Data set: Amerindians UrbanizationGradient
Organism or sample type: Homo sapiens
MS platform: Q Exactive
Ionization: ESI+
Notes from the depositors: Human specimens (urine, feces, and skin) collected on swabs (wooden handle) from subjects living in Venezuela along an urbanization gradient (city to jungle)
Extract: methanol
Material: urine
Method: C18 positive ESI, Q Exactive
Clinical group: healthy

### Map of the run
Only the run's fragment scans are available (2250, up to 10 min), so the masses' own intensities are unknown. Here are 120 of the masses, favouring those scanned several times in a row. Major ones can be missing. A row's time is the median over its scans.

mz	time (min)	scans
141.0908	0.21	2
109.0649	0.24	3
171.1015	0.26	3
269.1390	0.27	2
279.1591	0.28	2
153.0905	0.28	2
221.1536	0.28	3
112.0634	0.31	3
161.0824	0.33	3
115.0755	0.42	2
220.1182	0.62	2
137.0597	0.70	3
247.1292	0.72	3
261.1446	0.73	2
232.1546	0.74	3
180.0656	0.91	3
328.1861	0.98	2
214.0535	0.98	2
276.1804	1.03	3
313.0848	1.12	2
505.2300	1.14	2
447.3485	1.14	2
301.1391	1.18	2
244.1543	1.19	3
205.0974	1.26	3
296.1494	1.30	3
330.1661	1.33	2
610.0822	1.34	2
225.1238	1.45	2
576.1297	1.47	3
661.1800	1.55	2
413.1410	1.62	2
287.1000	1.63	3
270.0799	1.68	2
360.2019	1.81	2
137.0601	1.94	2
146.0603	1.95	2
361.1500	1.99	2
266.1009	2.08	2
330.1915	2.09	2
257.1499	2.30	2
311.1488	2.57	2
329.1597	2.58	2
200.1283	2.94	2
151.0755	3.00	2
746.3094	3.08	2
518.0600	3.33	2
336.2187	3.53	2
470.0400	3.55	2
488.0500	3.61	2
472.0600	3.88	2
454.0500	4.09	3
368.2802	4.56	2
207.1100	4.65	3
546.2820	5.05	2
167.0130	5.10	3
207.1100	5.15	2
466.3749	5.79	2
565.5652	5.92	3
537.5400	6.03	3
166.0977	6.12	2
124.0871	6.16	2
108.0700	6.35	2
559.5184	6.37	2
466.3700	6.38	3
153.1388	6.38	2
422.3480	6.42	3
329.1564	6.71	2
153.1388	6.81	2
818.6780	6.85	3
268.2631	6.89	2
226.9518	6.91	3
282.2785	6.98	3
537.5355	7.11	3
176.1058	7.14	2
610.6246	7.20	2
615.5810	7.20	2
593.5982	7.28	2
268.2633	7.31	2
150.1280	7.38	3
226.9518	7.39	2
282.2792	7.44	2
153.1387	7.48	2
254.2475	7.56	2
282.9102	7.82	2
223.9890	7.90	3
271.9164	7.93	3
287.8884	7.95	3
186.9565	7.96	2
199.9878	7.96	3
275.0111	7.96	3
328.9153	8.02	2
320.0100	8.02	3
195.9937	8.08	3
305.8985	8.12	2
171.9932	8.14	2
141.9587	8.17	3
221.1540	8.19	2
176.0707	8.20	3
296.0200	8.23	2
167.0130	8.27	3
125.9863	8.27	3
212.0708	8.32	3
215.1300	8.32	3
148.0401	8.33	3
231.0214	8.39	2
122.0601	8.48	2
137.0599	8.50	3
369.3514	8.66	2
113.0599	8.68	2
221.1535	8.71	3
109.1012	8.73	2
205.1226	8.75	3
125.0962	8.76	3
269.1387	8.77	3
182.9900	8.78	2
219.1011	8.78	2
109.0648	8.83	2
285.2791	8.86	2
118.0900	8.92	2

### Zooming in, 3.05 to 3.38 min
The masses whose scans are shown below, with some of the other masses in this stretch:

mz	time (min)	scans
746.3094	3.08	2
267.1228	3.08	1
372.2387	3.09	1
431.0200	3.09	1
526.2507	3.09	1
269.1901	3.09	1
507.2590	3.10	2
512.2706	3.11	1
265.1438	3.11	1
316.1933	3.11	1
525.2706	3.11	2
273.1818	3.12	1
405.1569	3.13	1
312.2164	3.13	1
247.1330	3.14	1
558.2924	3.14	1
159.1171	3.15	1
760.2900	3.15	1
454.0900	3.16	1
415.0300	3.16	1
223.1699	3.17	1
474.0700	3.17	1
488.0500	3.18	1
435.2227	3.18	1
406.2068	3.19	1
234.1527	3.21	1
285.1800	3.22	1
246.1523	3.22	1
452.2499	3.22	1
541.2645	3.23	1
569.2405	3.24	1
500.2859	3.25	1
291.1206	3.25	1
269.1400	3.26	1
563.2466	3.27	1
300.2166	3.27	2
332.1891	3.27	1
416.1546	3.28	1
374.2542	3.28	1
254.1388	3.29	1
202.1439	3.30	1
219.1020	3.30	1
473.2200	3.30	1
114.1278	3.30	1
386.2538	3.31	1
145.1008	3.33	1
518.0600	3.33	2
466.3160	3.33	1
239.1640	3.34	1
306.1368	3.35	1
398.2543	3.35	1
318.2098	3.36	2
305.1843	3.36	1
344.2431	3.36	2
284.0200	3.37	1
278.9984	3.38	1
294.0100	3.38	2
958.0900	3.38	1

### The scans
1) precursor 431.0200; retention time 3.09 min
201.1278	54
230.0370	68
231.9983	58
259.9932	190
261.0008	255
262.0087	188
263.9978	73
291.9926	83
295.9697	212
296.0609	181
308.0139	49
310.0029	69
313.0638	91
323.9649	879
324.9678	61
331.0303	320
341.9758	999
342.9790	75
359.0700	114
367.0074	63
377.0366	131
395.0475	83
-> Tentative formulas, best first: C13H16N2NaO9S2+ 0.13. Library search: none.

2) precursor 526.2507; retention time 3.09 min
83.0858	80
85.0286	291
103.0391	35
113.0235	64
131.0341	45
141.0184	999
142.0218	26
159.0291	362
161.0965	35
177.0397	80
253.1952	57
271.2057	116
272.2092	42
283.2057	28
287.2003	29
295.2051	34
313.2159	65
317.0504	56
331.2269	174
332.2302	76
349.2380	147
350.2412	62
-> C22H40NO13+; most likely C22H36O13 as [M+NH4]+. No structure assigned.
Annotated peaks:
83.0858: C6H11+
85.0286: C4H5O2+
113.0235: C5H5O3+
131.0341: C5H7O4+
141.0184: C6H5O4+
159.0291: C6H7O5+
177.0397: C6H9O6+
253.1952: C19H25+
271.2057: C19H27O+
313.2159: C21H29O2+
331.2269: C21H31O3+
349.2380: C21H33O4+

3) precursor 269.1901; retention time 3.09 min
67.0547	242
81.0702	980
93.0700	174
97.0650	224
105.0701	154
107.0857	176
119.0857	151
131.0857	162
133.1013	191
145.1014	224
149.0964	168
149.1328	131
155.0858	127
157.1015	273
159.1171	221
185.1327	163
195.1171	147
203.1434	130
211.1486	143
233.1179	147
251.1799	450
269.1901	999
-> Level 3: related to the [M+H-H2O]+ ion of Dehydroepiandrosterone, CC12CCC3C(CC=C4CC(O)CCC43C)C1CCC2=O, with -H2 (-2.0157 Da). Ion formula C19H25O+. The scaffold is a hypothesis.
Annotated peaks:
67.0547: C5H7+
81.0702: C6H9+
93.0700: C7H9+
97.0650: C6H9O+
105.0701: C8H9+
107.0857: C8H11+
119.0857: C9H11+
131.0857: C10H11+
133.1013: C10H13+
145.1014: C11H13+
149.1328: C11H17+
155.0858: C12H11+
157.1015: C12H13+
159.1171: C12H15+
185.1327: C14H17+ (C5H8O lost)
195.1171: C15H15+ (C4H10O lost)
211.1486: C16H19+ (C3H6O lost)
251.1799: C19H23+ (H2O lost)
269.1901: C19H25O+ (precursor)

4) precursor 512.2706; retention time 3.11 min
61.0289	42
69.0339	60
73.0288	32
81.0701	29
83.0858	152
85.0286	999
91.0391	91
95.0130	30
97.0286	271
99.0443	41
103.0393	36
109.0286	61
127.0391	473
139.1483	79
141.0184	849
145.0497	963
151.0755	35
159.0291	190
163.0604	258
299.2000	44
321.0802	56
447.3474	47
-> C22H42NO12+; most likely C22H38O12 as [M+NH4]+. No structure assigned.
Annotated peaks:
61.0289: C2H5O2+
69.0339: C4H5O+
83.0858: C6H11+
85.0286: C4H5O2+
91.0391: C3H7O3+
97.0286: C5H5O2+
99.0443: C5H7O2+
109.0286: C6H5O2+
127.0391: C6H7O3+
139.1483: C10H19+
141.0184: C6H5O4+
145.0497: C6H9O4+
159.0291: C6H7O5+
163.0604: C6H11O5+
299.2000: C20H27O2+

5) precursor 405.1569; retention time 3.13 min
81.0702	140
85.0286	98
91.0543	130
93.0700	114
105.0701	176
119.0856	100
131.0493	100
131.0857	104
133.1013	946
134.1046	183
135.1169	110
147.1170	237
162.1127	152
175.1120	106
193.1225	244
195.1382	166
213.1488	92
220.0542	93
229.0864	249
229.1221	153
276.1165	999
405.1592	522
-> Low-mass fragments fit 147.1170 C11H15+, 135.1169 C10H15+, 133.1013 C10H13+, 131.0857 C10H11+, 119.0856 C9H11+, 105.0701 C8H9+, 93.0700 C7H9+, 91.0543 C7H7+, 85.0286 C4H5O2+, 81.0702 C6H9+. Formula: undetermined. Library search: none.

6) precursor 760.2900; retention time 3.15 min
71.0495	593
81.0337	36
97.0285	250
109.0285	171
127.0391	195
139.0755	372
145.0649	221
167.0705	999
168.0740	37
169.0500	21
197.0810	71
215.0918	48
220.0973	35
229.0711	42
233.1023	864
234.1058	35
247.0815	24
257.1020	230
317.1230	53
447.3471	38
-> Low-mass fragments fit 109.0285 C6H5O2+, 97.0285 C5H5O2+, 71.0495 C4H7O+. Formula: undetermined. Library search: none.

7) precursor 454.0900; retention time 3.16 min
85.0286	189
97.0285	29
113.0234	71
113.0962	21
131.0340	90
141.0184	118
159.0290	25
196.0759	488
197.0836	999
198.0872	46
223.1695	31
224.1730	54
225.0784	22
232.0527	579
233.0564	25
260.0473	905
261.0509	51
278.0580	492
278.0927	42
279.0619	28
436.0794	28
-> C20H21ClNO9+; most likely C20H20ClNO9 as [M+H]+. No structure assigned. Likely class: Organooxygen compounds.
Chance of each structure for C20H20ClNO9 [M+H]+:
0.21 Cc1c(Cl)cc(O)cc1Nc1ccccc1C(=O)OC1OC(C(=O)O)C(O)C(O)C1O
0.12 Cc1c(Nc2ccccc2C(=O)OC2OC(C(=O)O)C(O)C(O)C2O)ccc(O)c1Cl
0.67 not listed
Annotated peaks:
85.0286: C4H5O2+
113.0234: C5H5O3+
131.0340: C5H7O4+
141.0184: C6H5O4+
196.0759: C13H10NO+
197.0836: C13H11NO+•
232.0527: C13H11ClNO+
260.0473: C14H11ClNO2+
278.0580: C14H13ClNO3+

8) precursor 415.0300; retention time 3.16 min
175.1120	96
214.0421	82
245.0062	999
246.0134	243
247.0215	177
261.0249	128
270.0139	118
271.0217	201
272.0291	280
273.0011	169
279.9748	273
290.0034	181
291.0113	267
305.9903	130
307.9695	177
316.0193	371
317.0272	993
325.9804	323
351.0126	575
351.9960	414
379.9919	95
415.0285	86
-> Tentative formulas, best first: C13H17KN2O9P+ 0.18. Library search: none.

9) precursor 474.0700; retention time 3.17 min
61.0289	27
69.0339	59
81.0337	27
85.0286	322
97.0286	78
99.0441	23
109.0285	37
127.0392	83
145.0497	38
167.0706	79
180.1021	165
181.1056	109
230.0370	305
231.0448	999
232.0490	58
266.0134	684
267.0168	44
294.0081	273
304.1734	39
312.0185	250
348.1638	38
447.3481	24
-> Mass differences fit C6H10O5 to 312.0185, C6H12O6 to 294.0081. Low-mass fragments fit 127.0392 C6H7O3+, 97.0286 C5H5O2+, 85.0286 C4H5O2+, 69.0339 C4H5O+. Tentative formulas, best first: C18H20NO12S+ 0.25. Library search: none.

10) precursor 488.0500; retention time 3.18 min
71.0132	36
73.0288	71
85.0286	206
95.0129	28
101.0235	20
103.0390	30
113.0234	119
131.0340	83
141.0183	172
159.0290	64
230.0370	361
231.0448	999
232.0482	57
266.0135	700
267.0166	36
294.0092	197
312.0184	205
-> C20H20Cl2NO9+; most likely C20H19Cl2NO9 as [M+H]+. No structure assigned. Likely class: Organooxygen compounds.
Annotated peaks:
73.0288: C3H5O2+
85.0286: C4H5O2+
113.0234: C5H5O3+
131.0340: C5H7O4+
141.0183: C6H5O4+
159.0290: C6H7O5+
230.0370: C13H9ClNO+
266.0135: C13H10Cl2NO+
294.0092: C14H10Cl2NO2+
312.0184: C14H12Cl2NO3+

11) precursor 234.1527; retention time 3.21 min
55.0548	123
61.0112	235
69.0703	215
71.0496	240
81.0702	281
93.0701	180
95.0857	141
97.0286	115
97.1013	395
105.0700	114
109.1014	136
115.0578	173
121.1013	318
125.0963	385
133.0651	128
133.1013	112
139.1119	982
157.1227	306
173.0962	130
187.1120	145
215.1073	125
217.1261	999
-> C11H24NO2S+; most likely C11H20O2S as [M+NH4]+. No structure assigned.
Annotated peaks:
55.0548: C4H7+
61.0112: C2H5S+
69.0703: C5H9+
71.0496: C4H7O+
81.0702: C6H9+
93.0701: C7H9+
95.0857: C7H11+
97.0286: C5H5O2+
97.1013: C7H13+
105.0700: C8H9+
109.1014: C8H13+
115.0578: C6H11S+
121.1013: C9H13+
125.0963: C8H13O+
133.1013: C10H13+
139.1119: C9H15O+
157.1227: C9H17O2+ (C2H7NS lost)
217.1261: C11H21O2S+ (NH3 lost)

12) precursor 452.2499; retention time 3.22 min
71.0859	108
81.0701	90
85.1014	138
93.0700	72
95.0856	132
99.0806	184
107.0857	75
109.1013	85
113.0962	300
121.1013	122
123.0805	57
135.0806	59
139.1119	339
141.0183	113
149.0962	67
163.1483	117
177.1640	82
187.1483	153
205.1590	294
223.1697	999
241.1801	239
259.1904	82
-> C20H38NO10+; most likely C20H34O10 as [M+NH4]+. No structure assigned.
Annotated peaks:
71.0859: C5H11+
81.0701: C6H9+
85.1014: C6H13+
93.0700: C7H9+
95.0856: C7H11+
99.0806: C6H11O+
107.0857: C8H11+
109.1013: C8H13+
113.0962: C7H13O+
121.1013: C9H13+
123.0805: C8H11O+
135.0806: C9H11O+
139.1119: C9H15O+
141.0183: C6H5O4+
149.0962: C10H13O+
163.1483: C12H19+
177.1640: C13H21+
187.1483: C14H19+
205.1590: C14H21O+
223.1697: C14H23O2+
241.1801: C14H25O3+
259.1904: C14H27O4+

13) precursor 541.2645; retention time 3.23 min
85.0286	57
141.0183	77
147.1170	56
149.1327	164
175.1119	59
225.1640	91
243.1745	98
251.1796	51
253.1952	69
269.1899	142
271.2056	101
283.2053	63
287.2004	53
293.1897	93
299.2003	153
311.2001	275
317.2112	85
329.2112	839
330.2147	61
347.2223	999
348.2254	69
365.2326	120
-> [M+H]+ of C27H40O11; a weak lead is CC12CCC(OC3OC(C(=O)O)C(O)C(O)C3O)CC1CCC1C2C(=O)CC2(C)C1CCC2(O)C(=O)CO or something close to it. Likely class: Steroids and steroid derivatives.
Chance of each structure for C27H40O11 [M+H]+:
0.33 CC12CCC(OC3OC(C(=O)O)C(O)C(O)C3O)CC1CCC1C2C(=O)CC2(C)C1CCC2(O)C(=O)CO
0.23 CC12CCC(O)CC1CCC1C2C(=O)CC2(C)C1CCC2(O)C(=O)COC1OC(C(=O)O)C(O)C(O)C1O
0.44 not listed
Annotated peaks:
85.0286: C4H5O2+
141.0183: C6H5O4+
147.1170: C11H15+
149.1327: C11H17+
175.1119: C12H15O+
225.1640: C17H21+
243.1745: C17H23O+
251.1796: C19H23+
253.1952: C19H25+
269.1899: C19H25O+
271.2056: C19H27O+
283.2053: C20H27O+
287.2004: C19H27O2+
293.1897: C21H25O+
299.2003: C20H27O2+
311.2001: C21H27O2+
317.2112: C20H29O3+
329.2112: C21H29O3+
347.2223: C21H31O4+
365.2326: C21H33O5+

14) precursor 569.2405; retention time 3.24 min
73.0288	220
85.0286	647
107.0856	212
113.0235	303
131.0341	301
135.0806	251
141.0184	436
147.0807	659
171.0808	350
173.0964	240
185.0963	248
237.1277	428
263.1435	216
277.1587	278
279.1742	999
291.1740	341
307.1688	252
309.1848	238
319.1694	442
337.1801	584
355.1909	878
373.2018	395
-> C28H38FO11+; most likely C28H37FO11 as [M+H]+. No structure assigned. Likely class: Steroids and steroid derivatives.
Chance of each structure for C28H37FO11 [M+H]+:
0.40 CC1CC2C3CCC4=CC(=O)C=CC4(C)C3(F)C(O)CC2(C)C1(O)C(=O)COC1OC(C(=O)O)C(O)C(O)C1O
0.08 CC1CC2C3CCC4=CC(=O)C=CC4(C)C3(F)C(O)CC2(C)C1(O)C(=O)COC(=O)C1OC(O)C(O)C(O)C1O
0.04 CC1CC2C3CCC4=CC(=O)C=CC4(C)C3(F)C(O)CC2(C)C1(OC1OC(C(=O)O)C(O)C(O)C1O)C(=O)CO
0.48 not listed
Annotated peaks:
73.0288: C3H5O2+
85.0286: C4H5O2+
107.0856: C8H11+
113.0235: C5H5O3+
131.0341: C5H7O4+
135.0806: C9H11O+
141.0184: C6H5O4+
147.0807: C10H11O+
171.0808: C12H11O+
173.0964: C12H13O+
185.0963: C13H13O+
277.1587: C20H21O+
279.1742: C20H23O+
291.1740: C21H23O+
307.1688: C21H23O2+
309.1848: C21H25O2+
319.1694: C19H24FO3+

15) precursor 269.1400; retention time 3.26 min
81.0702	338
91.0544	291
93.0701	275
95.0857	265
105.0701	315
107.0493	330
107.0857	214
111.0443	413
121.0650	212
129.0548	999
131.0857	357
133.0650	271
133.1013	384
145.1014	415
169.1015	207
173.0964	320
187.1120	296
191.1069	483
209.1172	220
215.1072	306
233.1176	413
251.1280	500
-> Level 3: related to the [M+H]+ ion of Verrucarol, CC1=CC2OC3CC(O)C(C)(C2(CO)CC1)C31CO1, with +O -CH2 (+1.9793 Da). Formula C14H20O5, [M+H]+. The link is tentative.
Annotated peaks:
81.0702: C6H9+
91.0544: C7H7+
93.0701: C7H9+
95.0857: C7H11+
105.0701: C8H9+
107.0493: C7H7O+
107.0857: C8H11+
111.0443: C6H7O2+
121.0650: C8H9O+
129.0548: C6H9O3+
131.0857: C10H11+
133.0650: C9H9O+
133.1013: C10H13+
145.1014: C11H13+
169.1015: C13H13+
173.0964: C12H13O+
187.1120: C13H15O+
191.1069: C12H15O2+ (C2H6O3 lost)
215.1072: C14H15O2+ (3 H2O lost)
233.1176: C14H17O3+ (2 H2O lost)
251.1280: C14H19O4+ (H2O lost)

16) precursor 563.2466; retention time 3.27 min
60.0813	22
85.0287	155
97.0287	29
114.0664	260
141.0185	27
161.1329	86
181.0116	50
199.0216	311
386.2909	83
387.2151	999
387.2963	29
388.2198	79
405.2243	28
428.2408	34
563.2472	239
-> Appears at about the same time as scan 13, and together they fit one molecule, C27H40O11, as [M+H]+ there and [M+Na]+ here. So this ion is probably C27H40NaO11+.
Chance of each structure for C27H40O11 [M+Na]+:
0.16 Tetrahydroaldosterone-3-glucuronide, CC12CCC(OC3OC(C(=O)O)C(O)C(O)C3O)CC1CCC1C2C2CC3(C(O)O2)C(C(=O)CO)CCC13
0.12 CC12CCC(O)CC1CCC1C2C(=O)CC2(C)C1CCC2(O)C(=O)COC1OC(C(=O)O)C(O)C(O)C1O
0.72 not listed
Annotated peaks:
85.0287: C4H5O2+
161.1329: C12H17+
181.0116: C6H6NaO5+
199.0216: C6H8NaO6+
387.2151: C21H32NaO5+
563.2472: C27H40NaO11+ (precursor)

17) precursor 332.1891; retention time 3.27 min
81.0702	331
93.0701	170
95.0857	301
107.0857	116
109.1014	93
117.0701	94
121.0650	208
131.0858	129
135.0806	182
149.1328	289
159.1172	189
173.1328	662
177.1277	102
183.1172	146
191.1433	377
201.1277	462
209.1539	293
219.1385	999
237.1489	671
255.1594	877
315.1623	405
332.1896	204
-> The ion is C16H30NO4S+.
Annotated peaks:
81.0702: C6H9+
93.0701: C7H9+
95.0857: C7H11+
107.0857: C8H11+
109.1014: C8H13+
117.0701: C9H9+
121.0650: C8H9O+
131.0858: C10H11+
135.0806: C9H11O+
149.1328: C11H17+
159.1172: C12H15+
173.1328: C13H17+
177.1277: C12H17O+
183.1172: C14H15+
191.1433: C13H19O+
201.1277: C14H17O+
209.1539: C13H21O2+
219.1385: C14H19O2+
237.1489: C14H21O3+
255.1594: C14H23O4+ (C2H7NS lost)
315.1623: C16H27O4S+ (NH3 lost)
332.1896: C16H30NO4S+ (precursor)

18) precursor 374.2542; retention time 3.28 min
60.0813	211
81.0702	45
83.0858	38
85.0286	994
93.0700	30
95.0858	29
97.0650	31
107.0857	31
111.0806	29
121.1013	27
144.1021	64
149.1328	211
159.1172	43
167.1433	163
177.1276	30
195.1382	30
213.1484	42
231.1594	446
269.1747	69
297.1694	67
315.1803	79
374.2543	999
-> CAR 12:1;O2, C19H35NO6, [M+H]+; acylcarnitine by its class-specific fragments. Only the carbons, unsaturation and extra oxygens of the chain are known.
Annotated peaks:
60.0813: C3H10N+
81.0702: C6H9+
85.0286: C4H5O2+
144.1021: C7H14NO2+
149.1328: C11H17+
159.1172: C12H15+
167.1433: C11H19O+
213.1484: C12H21O3+
231.1594: C12H23O4+
269.1747: C15H25O4+
297.1694: C16H25O5+
315.1803: C16H27O6+ (C3H9N lost)
374.2543: C19H36NO6+ (precursor)

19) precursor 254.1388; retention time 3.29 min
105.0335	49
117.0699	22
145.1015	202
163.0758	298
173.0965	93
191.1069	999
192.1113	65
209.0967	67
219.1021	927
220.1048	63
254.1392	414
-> C13H16O4, seen as [M+NH4]+; assigned to Ibuprofen carboxy acid, CC(Cc1ccc(C(C)C(=O)O)cc1)C(=O)O. Likely class: Phenylpropanoic acids.
Chance of each structure for C13H16O4 [M+NH4]+:
0.92 Ibuprofen carboxy acid, CC(Cc1ccc(C(C)C(=O)O)cc1)C(=O)O
0.08 not listed
Annotated peaks:
105.0335: C7H5O+
145.1015: C11H13+
163.0758: C10H11O2+ (C3H9NO2 lost)
173.0965: C12H13O+
191.1069: C12H15O2+ (CH5NO2 lost)
219.1021: C13H15O3+ (H2O + NH3 lost)
254.1392: C13H20NO4+ (precursor)

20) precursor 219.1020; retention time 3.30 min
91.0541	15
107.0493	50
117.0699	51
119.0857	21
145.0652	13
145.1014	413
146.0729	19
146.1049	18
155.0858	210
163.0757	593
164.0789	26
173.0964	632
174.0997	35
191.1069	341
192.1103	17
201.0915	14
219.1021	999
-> Appears at about the same time as scan 19, and together they fit one molecule, C13H16O4, as [M+NH4]+ there and [M+H-H2O]+ here. So this ion is probably C13H15O3+.
Annotated peaks:
107.0493: C7H7O+
117.0699: C9H9+
145.1014: C11H13+ (C2H2O3 lost)
155.0858: C12H11+ (CH2O2 + H2O lost)
163.0757: C10H11O2+ (C3H4O lost)
173.0964: C12H13O+ (CH2O2 lost)
191.1069: C12H15O2+ (CO lost)
219.1021: C13H15O3+ (precursor)

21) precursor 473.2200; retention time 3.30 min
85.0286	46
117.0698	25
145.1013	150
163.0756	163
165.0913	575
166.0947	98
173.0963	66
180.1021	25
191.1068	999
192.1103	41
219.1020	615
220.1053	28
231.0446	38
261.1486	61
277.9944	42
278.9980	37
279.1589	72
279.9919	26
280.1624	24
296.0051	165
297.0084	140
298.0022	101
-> The ion is C26H33O8+. Likely class: Phenylpropanoic acids.
Annotated peaks:
85.0286: C4H5O2+
145.1013: C11H13+
163.0756: C10H11O2+
165.0913: C10H13O2+
173.0963: C12H13O+
191.1068: C12H15O2+
219.1020: C13H15O3+
261.1486: C16H21O3+
279.1589: C16H23O4+

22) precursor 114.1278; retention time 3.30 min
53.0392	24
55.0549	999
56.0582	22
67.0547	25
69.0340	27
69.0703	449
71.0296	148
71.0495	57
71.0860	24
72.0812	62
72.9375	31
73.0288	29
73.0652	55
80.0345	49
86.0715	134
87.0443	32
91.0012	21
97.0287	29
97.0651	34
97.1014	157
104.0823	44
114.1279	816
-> The ion is C7H16N+. May be an in-source fragment.
Annotated peaks:
55.0549: C4H7+ (C3H9N lost)
69.0703: C5H9+ (C2H7N lost)
72.0812: C4H10N+ (C3H6 lost)
97.1014: C7H13+ (NH3 lost)
114.1279: C7H16N+ (precursor)

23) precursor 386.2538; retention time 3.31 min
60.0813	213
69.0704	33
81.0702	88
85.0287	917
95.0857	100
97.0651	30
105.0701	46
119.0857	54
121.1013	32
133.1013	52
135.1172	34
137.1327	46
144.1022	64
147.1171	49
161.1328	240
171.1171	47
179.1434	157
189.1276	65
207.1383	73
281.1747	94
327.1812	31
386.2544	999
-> CAR 13:2;O2, C20H35NO6, [M+H]+; acylcarnitine by its class-specific fragments.
Annotated peaks:
60.0813: C3H10N+
81.0702: C6H9+
85.0287: C4H5O2+
95.0857: C7H11+
105.0701: C8H9+
119.0857: C9H11+
133.1013: C10H13+
137.1327: C10H17+
144.1022: C7H14NO2+
147.1171: C11H15+
161.1328: C12H17+
171.1171: C13H15+
179.1434: C12H19O+
189.1276: C13H17O+
207.1383: C13H19O2+
281.1747: C16H25O4+
386.2544: C20H36NO6+ (precursor)

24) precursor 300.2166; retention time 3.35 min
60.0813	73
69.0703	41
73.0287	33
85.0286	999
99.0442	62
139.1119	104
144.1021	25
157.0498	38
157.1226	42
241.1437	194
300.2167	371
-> acylcarnitine; CAR 9:1; C16H29NO4; [M+H]+. The chain is known only by its carbons and double bonds.
Annotated peaks:
60.0813: C3H10N+
69.0703: C5H9+
85.0286: C4H5O2+
99.0442: C5H7O2+
139.1119: C9H15O+
157.1226: C9H17O2+
241.1437: C13H21O4+ (C3H9N lost)
300.2167: C16H30NO4+ (precursor)

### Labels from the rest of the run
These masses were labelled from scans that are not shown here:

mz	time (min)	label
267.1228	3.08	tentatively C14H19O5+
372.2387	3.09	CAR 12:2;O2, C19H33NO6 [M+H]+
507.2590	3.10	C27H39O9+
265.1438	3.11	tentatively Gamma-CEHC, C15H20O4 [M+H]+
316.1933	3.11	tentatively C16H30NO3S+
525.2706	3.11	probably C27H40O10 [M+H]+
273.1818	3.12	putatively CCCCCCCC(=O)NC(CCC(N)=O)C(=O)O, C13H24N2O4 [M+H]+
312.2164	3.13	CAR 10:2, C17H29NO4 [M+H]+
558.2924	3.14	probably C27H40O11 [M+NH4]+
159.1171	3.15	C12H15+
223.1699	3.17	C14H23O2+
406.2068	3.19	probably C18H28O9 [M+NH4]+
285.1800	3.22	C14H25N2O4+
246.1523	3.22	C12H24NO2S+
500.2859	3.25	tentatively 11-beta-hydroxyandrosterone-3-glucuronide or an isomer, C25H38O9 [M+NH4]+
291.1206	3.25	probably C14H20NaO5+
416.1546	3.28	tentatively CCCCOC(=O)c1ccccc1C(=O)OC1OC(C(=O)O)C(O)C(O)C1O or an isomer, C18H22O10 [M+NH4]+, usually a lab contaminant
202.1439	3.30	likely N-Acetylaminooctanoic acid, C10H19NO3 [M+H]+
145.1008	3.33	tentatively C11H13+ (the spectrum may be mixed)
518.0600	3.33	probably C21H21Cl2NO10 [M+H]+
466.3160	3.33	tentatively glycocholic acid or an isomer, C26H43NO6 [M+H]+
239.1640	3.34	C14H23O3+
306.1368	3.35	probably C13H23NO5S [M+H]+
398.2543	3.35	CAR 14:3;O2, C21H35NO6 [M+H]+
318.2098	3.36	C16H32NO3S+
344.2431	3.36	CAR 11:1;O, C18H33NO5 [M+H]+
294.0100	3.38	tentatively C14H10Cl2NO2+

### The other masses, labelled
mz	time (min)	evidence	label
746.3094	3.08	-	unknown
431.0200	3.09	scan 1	unknown
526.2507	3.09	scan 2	probably C22H36O13 [M+NH4]+
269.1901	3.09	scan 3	C19H25O+
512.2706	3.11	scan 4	probably C22H38O12 [M+NH4]+
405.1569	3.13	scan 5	unknown
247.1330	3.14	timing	probably [M+H-H2O]+ of the molecule that gives 265.1438 (tentatively Gamma-CEHC)
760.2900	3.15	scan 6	unknown
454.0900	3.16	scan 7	probably C20H20ClNO9 [M+H]+
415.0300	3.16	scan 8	unknown
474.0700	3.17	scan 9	unknown
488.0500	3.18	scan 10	probably C20H19Cl2NO9 [M+H]+
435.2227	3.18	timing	probably [M+H]+ of the molecule that gives 452.2499 (C20H34O10)
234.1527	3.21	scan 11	probably C11H20O2S [M+NH4]+
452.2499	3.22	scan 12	probably C20H34O10 [M+NH4]+
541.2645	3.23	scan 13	tentatively CC12CCC(OC3OC(C(=O)O)C(O)C(O)C3O)CC1CCC1C2C(=O)CC2(C)C1CCC2(O)C(=O)CO or an isomer, C27H40O11 [M+H]+
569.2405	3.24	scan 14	probably C28H37FO11 [M+H]+
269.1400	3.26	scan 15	probably C14H20O5 [M+H]+
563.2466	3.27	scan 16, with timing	probably [M+Na]+ of the molecule that gives 541.2645 (C27H40O11)
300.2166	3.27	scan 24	CAR 9:1, C16H29NO4 [M+H]+
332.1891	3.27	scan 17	C16H30NO4S+
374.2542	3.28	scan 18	CAR 12:1;O2, C19H35NO6 [M+H]+
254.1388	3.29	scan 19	Ibuprofen carboxy acid, C13H16O4 [M+NH4]+
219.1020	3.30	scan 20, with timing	probably [M+H-H2O]+ of the molecule that gives 254.1388 (Ibuprofen carboxy acid)
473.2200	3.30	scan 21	C26H33O8+
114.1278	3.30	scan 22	C7H16N+
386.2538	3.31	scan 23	CAR 13:2;O2, C20H35NO6 [M+H]+
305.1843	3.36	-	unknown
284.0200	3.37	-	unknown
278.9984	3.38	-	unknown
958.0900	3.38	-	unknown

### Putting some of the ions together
- At 3.11 min, 2 masses probably come from one molecule, tentatively Gamma-CEHC (C15H20O4): 265.1438 [M+H]+ and 247.1330 [M+H-H2O]+.
- At 3.22 min, 2 masses probably come from one molecule, C20H34O10: 452.2499 [M+NH4]+ and 435.2227 [M+H]+.
- At 3.23 min, 2 masses probably come from one molecule, tentatively CC12CCC(OC3OC(C(=O)O)C(O)C(O)C3O)CC1CCC1C2C(=O)CC2(C)C1CCC2(O)C(=O)CO or an isomer (C27H40O11): 541.2645 [M+H]+ and 563.2466 [M+Na]+.
- At 3.29 min, 2 masses probably come from one molecule, Ibuprofen carboxy acid (C13H16O4): 254.1388 [M+NH4]+ and 219.1020 [M+H-H2O]+.